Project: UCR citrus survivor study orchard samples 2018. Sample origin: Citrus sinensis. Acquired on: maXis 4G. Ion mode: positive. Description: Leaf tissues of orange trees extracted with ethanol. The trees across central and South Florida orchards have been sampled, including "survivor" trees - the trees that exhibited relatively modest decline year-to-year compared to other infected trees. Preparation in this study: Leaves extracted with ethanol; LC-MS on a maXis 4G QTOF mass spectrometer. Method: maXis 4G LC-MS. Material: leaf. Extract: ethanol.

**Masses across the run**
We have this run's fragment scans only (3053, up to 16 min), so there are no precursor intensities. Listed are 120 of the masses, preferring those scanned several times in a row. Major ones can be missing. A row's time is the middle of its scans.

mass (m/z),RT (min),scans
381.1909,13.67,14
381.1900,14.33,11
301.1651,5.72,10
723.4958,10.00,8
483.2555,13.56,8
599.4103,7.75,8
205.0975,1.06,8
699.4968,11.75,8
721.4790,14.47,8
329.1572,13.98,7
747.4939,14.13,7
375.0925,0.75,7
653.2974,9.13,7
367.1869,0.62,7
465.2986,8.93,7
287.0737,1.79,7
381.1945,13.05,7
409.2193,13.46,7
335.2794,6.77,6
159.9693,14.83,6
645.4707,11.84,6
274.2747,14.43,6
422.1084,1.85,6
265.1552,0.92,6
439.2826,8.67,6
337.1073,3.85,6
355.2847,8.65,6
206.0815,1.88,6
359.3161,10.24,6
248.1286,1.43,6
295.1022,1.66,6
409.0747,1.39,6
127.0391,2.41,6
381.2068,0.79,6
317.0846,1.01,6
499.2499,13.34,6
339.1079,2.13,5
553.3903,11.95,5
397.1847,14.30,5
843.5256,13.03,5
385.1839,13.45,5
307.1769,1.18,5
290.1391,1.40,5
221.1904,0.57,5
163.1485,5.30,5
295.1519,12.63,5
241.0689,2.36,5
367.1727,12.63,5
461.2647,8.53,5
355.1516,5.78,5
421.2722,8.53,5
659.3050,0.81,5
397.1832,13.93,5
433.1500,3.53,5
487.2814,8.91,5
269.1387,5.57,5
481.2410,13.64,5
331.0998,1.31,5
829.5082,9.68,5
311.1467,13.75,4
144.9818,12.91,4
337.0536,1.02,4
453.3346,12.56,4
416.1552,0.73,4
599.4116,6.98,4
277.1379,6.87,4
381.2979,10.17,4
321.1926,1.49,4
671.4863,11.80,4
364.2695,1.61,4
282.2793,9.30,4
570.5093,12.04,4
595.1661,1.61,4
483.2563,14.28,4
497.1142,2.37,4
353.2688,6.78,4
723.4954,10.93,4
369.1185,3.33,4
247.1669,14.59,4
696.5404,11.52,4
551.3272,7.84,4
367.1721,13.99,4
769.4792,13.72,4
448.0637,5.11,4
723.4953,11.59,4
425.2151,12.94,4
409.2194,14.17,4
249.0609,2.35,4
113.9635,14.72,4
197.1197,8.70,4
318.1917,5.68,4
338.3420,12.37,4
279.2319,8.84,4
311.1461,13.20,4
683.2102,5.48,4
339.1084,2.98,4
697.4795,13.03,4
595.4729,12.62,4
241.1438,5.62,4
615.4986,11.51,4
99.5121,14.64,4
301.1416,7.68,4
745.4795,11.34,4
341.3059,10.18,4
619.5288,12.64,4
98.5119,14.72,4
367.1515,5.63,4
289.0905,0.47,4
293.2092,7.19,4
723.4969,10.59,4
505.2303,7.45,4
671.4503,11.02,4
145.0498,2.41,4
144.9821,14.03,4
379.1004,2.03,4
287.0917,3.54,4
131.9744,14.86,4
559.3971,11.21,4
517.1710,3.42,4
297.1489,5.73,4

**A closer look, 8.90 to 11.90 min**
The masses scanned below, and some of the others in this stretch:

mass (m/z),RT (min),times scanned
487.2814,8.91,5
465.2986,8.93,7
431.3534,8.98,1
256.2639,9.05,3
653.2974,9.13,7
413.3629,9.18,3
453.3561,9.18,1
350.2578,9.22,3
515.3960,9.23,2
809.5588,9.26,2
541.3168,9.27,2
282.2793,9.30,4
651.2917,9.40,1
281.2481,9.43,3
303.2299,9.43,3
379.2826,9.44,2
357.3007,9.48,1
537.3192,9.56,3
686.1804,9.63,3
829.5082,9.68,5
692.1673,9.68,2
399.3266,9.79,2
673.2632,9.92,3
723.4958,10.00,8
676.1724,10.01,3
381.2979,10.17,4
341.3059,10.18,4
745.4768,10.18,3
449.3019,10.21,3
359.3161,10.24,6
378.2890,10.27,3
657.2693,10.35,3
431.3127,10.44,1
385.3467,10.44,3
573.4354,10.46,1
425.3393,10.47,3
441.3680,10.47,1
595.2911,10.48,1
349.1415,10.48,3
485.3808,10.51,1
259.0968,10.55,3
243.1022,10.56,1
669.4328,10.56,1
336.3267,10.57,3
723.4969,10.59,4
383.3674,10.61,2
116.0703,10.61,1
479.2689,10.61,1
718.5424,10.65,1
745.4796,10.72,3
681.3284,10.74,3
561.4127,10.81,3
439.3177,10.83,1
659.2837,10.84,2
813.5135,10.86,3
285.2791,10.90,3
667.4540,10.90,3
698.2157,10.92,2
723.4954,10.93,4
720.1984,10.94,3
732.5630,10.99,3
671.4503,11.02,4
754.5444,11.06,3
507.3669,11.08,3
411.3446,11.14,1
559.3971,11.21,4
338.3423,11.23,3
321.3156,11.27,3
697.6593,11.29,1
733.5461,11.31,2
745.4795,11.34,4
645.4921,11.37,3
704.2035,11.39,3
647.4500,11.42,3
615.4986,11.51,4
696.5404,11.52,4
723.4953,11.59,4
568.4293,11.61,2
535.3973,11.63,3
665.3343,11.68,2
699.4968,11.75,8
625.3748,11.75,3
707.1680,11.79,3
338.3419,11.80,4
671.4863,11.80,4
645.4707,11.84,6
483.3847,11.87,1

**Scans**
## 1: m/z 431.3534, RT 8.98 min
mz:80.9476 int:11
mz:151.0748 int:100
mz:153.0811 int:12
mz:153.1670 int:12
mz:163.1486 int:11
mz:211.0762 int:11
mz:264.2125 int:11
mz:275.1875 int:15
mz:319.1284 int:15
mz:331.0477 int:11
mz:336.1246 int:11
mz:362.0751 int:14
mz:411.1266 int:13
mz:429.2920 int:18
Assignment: Best ion formula, uncertain: C28H47O3+. A better scan would help confirm this. Much of the strong signal is not assigned to this ion.

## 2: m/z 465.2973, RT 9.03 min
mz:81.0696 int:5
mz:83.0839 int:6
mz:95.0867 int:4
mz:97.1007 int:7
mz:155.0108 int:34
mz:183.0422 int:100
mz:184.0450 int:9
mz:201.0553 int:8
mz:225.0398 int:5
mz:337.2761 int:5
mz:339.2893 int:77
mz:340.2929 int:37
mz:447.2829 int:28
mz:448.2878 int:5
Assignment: Likely formula C23H45O7P ([M+H]+, ion C23H46O7P+). (p = 0.94).
Ranked candidates for C23H45O7P [M+H]+:
- CCCCCCCCC=CCCCCCCCC(=O)OCC(O)COP(=O)(O)OCC 50%
- CCCCCCCCC=CCCCCCCCC(=O)OCC(O)COP(=O)(OC)OC 18%
- none of these 32%
Annotated peaks:
- 339.2893 = C21H39O3+
- 183.0422 = C5H12O5P+
- 155.0108 = C3H8O5P+
- 97.1007 = C7H13+
- 81.0696 = C6H9+

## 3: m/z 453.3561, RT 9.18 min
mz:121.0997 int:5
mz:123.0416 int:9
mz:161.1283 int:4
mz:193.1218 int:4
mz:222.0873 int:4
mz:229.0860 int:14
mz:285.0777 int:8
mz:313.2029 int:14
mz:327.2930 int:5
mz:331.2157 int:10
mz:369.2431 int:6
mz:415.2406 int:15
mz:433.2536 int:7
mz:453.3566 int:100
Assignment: By mass alone: 161.1283 C7H17N2O2+.

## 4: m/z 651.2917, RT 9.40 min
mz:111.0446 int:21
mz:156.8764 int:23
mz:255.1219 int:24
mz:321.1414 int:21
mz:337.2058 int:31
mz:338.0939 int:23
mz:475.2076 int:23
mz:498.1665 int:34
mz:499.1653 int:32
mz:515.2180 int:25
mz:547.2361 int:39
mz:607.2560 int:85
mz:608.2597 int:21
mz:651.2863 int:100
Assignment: By mass alone: 111.0446 C6H7O2+.

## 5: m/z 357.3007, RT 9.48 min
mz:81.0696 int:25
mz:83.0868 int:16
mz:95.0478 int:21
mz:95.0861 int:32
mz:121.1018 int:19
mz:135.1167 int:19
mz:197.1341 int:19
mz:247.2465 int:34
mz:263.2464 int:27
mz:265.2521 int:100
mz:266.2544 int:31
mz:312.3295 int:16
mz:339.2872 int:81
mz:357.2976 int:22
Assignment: A weak lead: MG 18:1, C21H40O4, [M+H]+.

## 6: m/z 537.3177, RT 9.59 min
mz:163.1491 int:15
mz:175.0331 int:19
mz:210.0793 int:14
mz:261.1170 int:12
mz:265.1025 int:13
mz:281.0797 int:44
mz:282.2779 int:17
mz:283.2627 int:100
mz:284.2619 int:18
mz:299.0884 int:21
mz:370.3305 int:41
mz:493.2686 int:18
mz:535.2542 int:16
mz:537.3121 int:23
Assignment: Best ion formula, uncertain: C31H46NaO6+. A better scan would help confirm this.

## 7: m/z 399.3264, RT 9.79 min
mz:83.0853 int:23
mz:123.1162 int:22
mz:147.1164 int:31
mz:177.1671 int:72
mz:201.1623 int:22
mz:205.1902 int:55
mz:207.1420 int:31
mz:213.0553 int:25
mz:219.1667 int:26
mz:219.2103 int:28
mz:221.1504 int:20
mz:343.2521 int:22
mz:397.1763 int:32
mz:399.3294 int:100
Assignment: By mass alone: 147.1164 C11H15+, 123.1162 C9H15+, 83.0853 C6H11+.

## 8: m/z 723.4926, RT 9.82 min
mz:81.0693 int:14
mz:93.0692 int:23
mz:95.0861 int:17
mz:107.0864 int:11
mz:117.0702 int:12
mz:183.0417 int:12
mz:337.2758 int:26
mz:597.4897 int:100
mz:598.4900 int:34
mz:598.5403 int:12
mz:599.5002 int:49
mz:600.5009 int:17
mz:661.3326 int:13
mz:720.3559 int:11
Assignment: Best ion formula, uncertain: C41H72O8P+. A better scan would help confirm this. (p = 0.73).
Ranked candidates for C41H71O8P [M+H]+:
- CCC=CCC=CCC=CCC=CCCCCC(=O)OC(COC(=O)CCCCCCCC=CCCCCCCCC)COP(=O)(O)OCC 9%
- CCC=CCC=CCC=CCCCCCCCC(=O)OC(COC(=O)CCCCCCCC=CCC=CCCCCC)COP(=O)(O)OCC 9%
- CCC=CCC=CCC=CCC=CCCCCCCCCC(=O)OC(COC(=O)CCCCCCCC=CCCCC)COP(=O)(O)OCC 5%
- CCC=CCC=CCC=CCCCCCCCCCC(=O)OC(COC(=O)CCCCCCCC=CCC=CCCC)COP(=O)(O)OCC 4%
- CCC=CCC=CCC=CCC=CCCCCCCC(=O)OC(COC(=O)CCCCCCCC=CCCCCCC)COP(=O)(O)OCC 3%
- none of these 70%
Annotated peaks:
- 599.5002 = C39H67O4+
- 597.4897 = C39H65O4+
- 183.0417 = C5H12O5P+
- 117.0702 = C9H9+
- 107.0864 = C8H11+
- 95.0861 = C7H11+
- 93.0692 = C7H9+
- 81.0693 = C6H9+

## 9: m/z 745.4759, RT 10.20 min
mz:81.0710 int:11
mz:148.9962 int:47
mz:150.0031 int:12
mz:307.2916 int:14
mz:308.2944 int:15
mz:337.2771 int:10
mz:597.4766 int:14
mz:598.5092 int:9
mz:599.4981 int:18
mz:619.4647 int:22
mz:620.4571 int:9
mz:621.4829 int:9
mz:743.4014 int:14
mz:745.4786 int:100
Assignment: Best ion formula, uncertain: C41H71NaO8P+. Another ion of the same compound would help confirm this.

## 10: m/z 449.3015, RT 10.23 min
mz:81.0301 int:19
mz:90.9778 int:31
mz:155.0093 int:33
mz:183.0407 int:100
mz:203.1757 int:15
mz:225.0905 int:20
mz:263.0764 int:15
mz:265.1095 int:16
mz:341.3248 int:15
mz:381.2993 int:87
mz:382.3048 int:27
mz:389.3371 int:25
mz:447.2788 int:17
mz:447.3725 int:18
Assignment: Unknown.

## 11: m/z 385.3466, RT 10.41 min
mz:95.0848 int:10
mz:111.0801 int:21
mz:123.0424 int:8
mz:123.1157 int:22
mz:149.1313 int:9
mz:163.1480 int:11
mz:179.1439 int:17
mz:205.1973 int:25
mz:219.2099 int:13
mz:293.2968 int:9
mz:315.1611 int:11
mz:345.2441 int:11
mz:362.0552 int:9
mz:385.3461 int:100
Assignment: Best ion formula, uncertain: C27H45O+.

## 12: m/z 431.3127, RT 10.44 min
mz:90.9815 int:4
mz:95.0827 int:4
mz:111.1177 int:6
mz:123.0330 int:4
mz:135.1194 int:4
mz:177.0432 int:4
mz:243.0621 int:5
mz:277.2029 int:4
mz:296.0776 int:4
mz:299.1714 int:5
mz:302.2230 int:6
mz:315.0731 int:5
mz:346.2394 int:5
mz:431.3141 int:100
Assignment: Best ion formula, uncertain: C25H44NaO4+. Another ion of the same compound would help confirm this.

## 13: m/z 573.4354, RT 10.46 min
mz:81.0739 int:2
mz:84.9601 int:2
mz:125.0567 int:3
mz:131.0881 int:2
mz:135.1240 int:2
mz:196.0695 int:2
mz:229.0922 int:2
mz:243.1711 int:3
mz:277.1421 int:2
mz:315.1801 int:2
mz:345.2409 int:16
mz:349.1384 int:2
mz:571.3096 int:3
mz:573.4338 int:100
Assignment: Best ion formula, uncertain: C30H62NaO8+. Another ion of the same compound would help confirm this.

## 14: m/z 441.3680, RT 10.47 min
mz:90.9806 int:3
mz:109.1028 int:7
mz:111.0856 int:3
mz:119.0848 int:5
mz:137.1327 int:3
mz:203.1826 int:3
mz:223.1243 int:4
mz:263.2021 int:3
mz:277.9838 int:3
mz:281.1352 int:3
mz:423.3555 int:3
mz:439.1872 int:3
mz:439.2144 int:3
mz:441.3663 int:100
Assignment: Losses from the precursor: H2O to 423.3555. By mass alone: 137.1327 C10H17+, 119.0848 C9H11+.

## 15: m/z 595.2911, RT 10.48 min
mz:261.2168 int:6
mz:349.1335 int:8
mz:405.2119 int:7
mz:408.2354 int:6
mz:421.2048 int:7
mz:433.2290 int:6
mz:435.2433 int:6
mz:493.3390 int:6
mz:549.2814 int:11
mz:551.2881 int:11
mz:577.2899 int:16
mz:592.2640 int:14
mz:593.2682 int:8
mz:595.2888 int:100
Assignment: Best ion formula, uncertain: C35H39N4O5+. A better scan would help confirm this.

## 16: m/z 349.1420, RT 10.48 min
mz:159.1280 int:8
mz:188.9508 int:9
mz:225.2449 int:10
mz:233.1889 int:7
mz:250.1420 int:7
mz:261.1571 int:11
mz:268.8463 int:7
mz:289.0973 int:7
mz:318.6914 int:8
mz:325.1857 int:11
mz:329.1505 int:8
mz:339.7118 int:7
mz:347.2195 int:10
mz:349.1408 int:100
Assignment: Best ion formula, uncertain: C20H22NaO4+. A better scan would help confirm this.

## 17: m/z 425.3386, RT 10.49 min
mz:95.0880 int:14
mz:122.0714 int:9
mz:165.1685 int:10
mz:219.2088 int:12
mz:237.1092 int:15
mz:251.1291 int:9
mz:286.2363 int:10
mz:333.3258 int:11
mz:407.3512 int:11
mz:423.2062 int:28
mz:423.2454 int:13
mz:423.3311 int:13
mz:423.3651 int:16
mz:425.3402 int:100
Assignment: Best ion formula, uncertain: C27H46NaO2+. Another ion of the same compound would help confirm this.

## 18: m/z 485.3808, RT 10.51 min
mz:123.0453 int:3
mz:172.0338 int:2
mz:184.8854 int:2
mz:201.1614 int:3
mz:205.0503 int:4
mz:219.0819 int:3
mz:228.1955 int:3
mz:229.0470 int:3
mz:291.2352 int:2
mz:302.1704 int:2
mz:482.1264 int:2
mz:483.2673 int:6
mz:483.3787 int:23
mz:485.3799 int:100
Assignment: Best ion formula, uncertain: C26H54NaO6+. Another ion of the same compound would help confirm this.

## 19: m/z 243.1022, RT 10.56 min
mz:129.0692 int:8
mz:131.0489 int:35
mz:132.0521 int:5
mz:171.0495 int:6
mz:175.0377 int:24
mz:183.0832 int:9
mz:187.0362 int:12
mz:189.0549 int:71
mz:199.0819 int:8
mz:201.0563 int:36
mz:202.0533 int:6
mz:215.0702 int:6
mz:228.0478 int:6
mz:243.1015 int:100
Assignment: Likely formula C15H14O3 ([M+H]+, ion C15H15O3+). A better scan would help confirm this. (p = 0.78).
Annotated peaks:
- 243.1015 = C15H15O3+ precursor
- 215.0702 = C13H11O3+ (C2H4 lost)
- 189.0549 = C11H9O3+ (C4H6 lost)
- 131.0489 = C9H7O+
- 129.0692 = C10H9+

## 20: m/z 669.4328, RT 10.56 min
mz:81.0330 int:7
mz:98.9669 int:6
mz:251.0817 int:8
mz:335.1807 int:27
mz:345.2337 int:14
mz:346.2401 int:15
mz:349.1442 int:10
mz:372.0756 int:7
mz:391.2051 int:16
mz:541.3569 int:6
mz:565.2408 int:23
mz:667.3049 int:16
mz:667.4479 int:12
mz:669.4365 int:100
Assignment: Best ion formula, uncertain: C40H61O8+. A better scan would help confirm this.

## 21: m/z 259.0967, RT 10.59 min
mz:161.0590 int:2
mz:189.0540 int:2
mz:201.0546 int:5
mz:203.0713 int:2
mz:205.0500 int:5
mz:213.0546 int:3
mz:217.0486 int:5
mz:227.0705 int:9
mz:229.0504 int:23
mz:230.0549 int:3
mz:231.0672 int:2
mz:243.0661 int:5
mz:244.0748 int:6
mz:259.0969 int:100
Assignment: Likely formula C15H14O4 ([M+H]+, ion C15H15O4+).

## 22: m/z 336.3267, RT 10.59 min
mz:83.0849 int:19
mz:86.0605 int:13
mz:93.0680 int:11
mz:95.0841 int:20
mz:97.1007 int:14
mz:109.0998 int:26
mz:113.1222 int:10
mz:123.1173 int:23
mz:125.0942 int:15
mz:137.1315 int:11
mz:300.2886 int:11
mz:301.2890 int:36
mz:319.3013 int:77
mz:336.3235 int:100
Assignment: Losses from the precursor: H2O + NH3 to 301.2890. By mass alone: 123.1173 C9H15+, 97.1007 C7H13+, 86.0605 C4H8NO+, 83.0849 C6H11+.

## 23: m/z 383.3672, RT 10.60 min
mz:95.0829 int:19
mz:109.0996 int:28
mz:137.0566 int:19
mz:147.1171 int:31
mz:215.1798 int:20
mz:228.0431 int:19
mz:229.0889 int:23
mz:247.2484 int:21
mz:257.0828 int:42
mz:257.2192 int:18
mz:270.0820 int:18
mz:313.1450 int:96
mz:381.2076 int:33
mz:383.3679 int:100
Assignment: By mass alone: 147.1171 C11H15+.

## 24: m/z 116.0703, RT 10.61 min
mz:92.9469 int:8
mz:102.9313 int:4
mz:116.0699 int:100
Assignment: Best ion formula, uncertain: C5H10NO2+. A better scan would help confirm this.

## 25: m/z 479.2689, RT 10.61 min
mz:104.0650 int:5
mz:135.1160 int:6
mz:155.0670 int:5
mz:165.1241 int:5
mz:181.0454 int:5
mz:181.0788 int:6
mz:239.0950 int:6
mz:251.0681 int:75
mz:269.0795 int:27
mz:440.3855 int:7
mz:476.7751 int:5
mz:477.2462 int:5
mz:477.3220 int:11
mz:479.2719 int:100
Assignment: By mass alone: 135.1160 C10H15+.

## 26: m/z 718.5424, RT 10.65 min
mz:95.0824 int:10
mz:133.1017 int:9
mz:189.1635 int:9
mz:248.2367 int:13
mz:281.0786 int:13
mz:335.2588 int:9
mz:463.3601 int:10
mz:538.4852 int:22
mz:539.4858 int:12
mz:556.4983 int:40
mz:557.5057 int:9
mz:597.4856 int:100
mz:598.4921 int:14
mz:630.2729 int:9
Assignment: By mass alone: 133.1017 C10H13+.

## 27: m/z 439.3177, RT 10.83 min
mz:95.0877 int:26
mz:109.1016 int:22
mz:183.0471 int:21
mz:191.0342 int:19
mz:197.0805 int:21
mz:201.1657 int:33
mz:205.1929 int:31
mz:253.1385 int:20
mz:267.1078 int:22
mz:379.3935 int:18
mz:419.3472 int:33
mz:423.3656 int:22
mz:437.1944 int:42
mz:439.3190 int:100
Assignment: Best ion formula, uncertain: C27H44NaO3+.

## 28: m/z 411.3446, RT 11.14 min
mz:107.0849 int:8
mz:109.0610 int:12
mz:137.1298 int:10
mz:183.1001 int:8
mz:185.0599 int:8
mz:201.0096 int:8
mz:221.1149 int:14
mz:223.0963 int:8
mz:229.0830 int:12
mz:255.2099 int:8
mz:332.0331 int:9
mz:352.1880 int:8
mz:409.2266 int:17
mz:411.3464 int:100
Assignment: By mass alone: 107.0849 C8H11+.

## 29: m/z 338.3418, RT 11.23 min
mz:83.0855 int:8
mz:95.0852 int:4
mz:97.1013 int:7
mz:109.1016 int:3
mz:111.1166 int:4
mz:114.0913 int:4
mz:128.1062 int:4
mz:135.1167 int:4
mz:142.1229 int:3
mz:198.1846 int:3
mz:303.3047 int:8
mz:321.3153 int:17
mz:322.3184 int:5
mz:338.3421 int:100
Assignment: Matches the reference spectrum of FA 22:1 amide: C22H43NO, ion [M+H]+. The chain is known only by its carbons and double bonds.
Annotated peaks:
- 338.3421 = C22H44NO+ precursor
- 321.3153 = C22H41O+ (NH3 lost)
- 303.3047 = C22H39+ (H2O + NH3 lost)
- 198.1846 = C12H24NO+
- 142.1229 = C8H16NO+
- 135.1167 = C10H15+
- 128.1062 = C7H14NO+
- 114.0913 = C6H12NO+
- 111.1166 = C8H15+
- 109.1016 = C8H13+
- 97.1013 = C7H13+
- 95.0852 = C7H11+
- 83.0855 = C6H11+

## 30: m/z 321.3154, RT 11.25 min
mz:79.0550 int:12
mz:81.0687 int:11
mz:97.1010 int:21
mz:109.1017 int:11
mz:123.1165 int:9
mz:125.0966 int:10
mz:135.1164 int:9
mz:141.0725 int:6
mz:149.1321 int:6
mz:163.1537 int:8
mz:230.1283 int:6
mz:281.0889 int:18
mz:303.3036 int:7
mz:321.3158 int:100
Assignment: Comes out with scan 29, and the two masses fit one molecule, C22H43NO, as [M+H]+ there and [M+H-NH3]+ here. The ion is then C22H41O+.

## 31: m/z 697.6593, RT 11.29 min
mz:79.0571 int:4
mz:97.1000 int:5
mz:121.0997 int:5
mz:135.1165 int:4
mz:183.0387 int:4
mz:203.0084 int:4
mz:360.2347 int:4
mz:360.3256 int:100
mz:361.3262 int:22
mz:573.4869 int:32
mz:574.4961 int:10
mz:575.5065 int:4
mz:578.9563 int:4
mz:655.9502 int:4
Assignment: Comes out with scan 29, and together they fit one molecule, C22H43NO, as [M+H]+ there and [2M+Na]+ here. The ion is then C44H86N2NaO2+.
Annotated peaks:
- 360.3256 = C24H42NO+
- 135.1165 = C10H15+

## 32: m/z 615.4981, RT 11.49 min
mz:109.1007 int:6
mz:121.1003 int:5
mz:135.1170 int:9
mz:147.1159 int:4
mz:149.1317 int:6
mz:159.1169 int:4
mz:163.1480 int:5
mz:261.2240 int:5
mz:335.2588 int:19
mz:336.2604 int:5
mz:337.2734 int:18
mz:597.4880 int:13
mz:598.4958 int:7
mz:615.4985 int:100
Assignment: Best ion formula, uncertain: C39H67O5+.
Annotated peaks:
- 615.4985 = C39H67O5+ precursor
- 598.4958 = C39H66O4+•
- 597.4880 = C39H65O4+ (H2O lost)
- 337.2734 = C21H37O3+
- 335.2588 = C21H35O3+
- 163.1480 = C12H19+
- 159.1169 = C12H15+
- 149.1317 = C11H17+
- 147.1159 = C11H15+
- 135.1170 = C10H15+
- 121.1003 = C9H13+
- 109.1007 = C8H13+

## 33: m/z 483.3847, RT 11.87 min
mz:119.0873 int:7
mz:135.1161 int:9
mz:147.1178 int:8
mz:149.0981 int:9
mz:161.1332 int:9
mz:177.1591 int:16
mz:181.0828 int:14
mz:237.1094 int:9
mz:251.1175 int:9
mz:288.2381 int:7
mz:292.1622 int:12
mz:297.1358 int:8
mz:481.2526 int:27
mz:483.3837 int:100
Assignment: By mass alone: 135.1161 C10H15+.

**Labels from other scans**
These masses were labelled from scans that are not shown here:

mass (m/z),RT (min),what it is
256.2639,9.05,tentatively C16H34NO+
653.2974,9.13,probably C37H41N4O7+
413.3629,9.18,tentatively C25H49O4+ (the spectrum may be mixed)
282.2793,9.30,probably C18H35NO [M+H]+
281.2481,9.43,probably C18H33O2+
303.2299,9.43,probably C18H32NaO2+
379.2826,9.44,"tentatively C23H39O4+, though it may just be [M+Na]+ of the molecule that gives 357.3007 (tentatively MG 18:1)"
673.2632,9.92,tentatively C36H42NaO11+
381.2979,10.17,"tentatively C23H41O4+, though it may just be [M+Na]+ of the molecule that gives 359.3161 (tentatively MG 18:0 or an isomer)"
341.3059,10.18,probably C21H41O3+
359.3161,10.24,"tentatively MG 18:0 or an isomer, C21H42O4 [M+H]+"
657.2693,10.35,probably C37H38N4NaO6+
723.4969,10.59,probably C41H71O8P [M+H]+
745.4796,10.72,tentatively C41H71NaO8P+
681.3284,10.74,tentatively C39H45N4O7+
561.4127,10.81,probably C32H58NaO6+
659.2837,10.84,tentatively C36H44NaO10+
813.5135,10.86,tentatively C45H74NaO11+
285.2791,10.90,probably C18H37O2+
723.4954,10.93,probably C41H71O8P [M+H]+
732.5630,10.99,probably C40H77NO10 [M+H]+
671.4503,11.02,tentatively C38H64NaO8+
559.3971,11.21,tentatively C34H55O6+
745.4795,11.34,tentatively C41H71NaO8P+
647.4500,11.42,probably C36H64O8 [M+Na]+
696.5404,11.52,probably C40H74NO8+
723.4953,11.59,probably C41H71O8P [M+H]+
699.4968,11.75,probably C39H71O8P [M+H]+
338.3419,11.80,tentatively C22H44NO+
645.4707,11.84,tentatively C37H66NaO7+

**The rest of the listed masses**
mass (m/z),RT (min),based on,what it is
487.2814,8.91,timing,probably [M+Na]+ of the molecule that gives 465.2986 (C23H45O7P)
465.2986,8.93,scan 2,probably C23H45O7P [M+H]+
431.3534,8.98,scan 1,tentatively C28H47O3+ (the spectrum may be mixed)
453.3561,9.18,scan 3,unlabelled
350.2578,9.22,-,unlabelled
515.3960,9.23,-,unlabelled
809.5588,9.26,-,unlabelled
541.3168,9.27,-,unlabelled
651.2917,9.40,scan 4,unlabelled
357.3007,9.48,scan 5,"tentatively MG 18:1, C21H40O4 [M+H]+"
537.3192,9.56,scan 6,tentatively C31H46NaO6+
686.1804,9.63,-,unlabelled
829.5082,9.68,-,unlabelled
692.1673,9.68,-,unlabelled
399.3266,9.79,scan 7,unlabelled
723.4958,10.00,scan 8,tentatively C41H72O8P+
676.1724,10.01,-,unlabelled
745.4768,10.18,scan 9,tentatively C41H71NaO8P+
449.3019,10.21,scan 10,unlabelled
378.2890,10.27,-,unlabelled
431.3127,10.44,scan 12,tentatively C25H44NaO4+
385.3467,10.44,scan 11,tentatively C27H45O+
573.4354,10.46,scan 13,tentatively C30H62NaO8+
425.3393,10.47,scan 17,tentatively C27H46NaO2+
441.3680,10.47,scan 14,unlabelled
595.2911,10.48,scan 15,tentatively C35H39N4O5+
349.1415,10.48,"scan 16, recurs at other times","tentatively C20H22NaO4+ (perhaps background, or a peak's tail)"
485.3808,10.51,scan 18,tentatively C26H54NaO6+
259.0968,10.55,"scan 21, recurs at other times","probably C15H14O4 [M+H]+ (perhaps background, or a peak's tail)"
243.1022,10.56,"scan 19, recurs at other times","probably C15H14O3 [M+H]+ (perhaps background, or a peak's tail)"
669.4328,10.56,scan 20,tentatively C40H61O8+
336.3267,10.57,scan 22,unlabelled
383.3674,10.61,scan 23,unlabelled
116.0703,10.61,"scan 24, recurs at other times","tentatively C5H10NO2+ (perhaps background, or a peak's tail)"
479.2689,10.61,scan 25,unlabelled
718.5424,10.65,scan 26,unlabelled
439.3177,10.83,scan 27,tentatively C27H44NaO3+
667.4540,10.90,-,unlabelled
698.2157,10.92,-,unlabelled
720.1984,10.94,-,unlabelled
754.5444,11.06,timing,probably [M+Na]+ of the molecule that gives 732.5630 (C40H77NO10)
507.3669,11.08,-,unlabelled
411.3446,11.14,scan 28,unlabelled
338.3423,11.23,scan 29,"putatively FA 22:1 amide, C22H43NO [M+H]+, usually a lab contaminant"
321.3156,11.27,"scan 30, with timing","probably [M+H-NH3]+ of the molecule that gives 338.3423 (putatively FA 22:1 amide), usually a lab contaminant"
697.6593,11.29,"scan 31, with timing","probably [2M+Na]+ of the molecule that gives 338.3423 (putatively FA 22:1 amide), usually a lab contaminant"
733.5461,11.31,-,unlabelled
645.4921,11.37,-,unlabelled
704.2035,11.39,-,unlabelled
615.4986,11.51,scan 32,tentatively C39H67O5+
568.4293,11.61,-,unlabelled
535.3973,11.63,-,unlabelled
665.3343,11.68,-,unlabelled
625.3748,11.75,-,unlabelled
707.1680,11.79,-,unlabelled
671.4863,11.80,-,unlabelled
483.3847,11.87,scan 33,unlabelled

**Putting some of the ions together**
- At 8.93 min, 2 masses probably come from one molecule, C23H45O7P: 465.2986 [M+H]+ and 487.2814 [M+Na]+.
- At 10.99 min, 2 masses probably come from one molecule, C40H77NO10: 732.5630 [M+H]+ and 754.5444 [M+Na]+.
- At 11.23 min, 3 masses probably come from one molecule, putatively FA 22:1 amide (C22H43NO), usually a lab contaminant: 338.3423 [M+H]+, 697.6593 [2M+Na]+ and 321.3156 [M+H-NH3]+.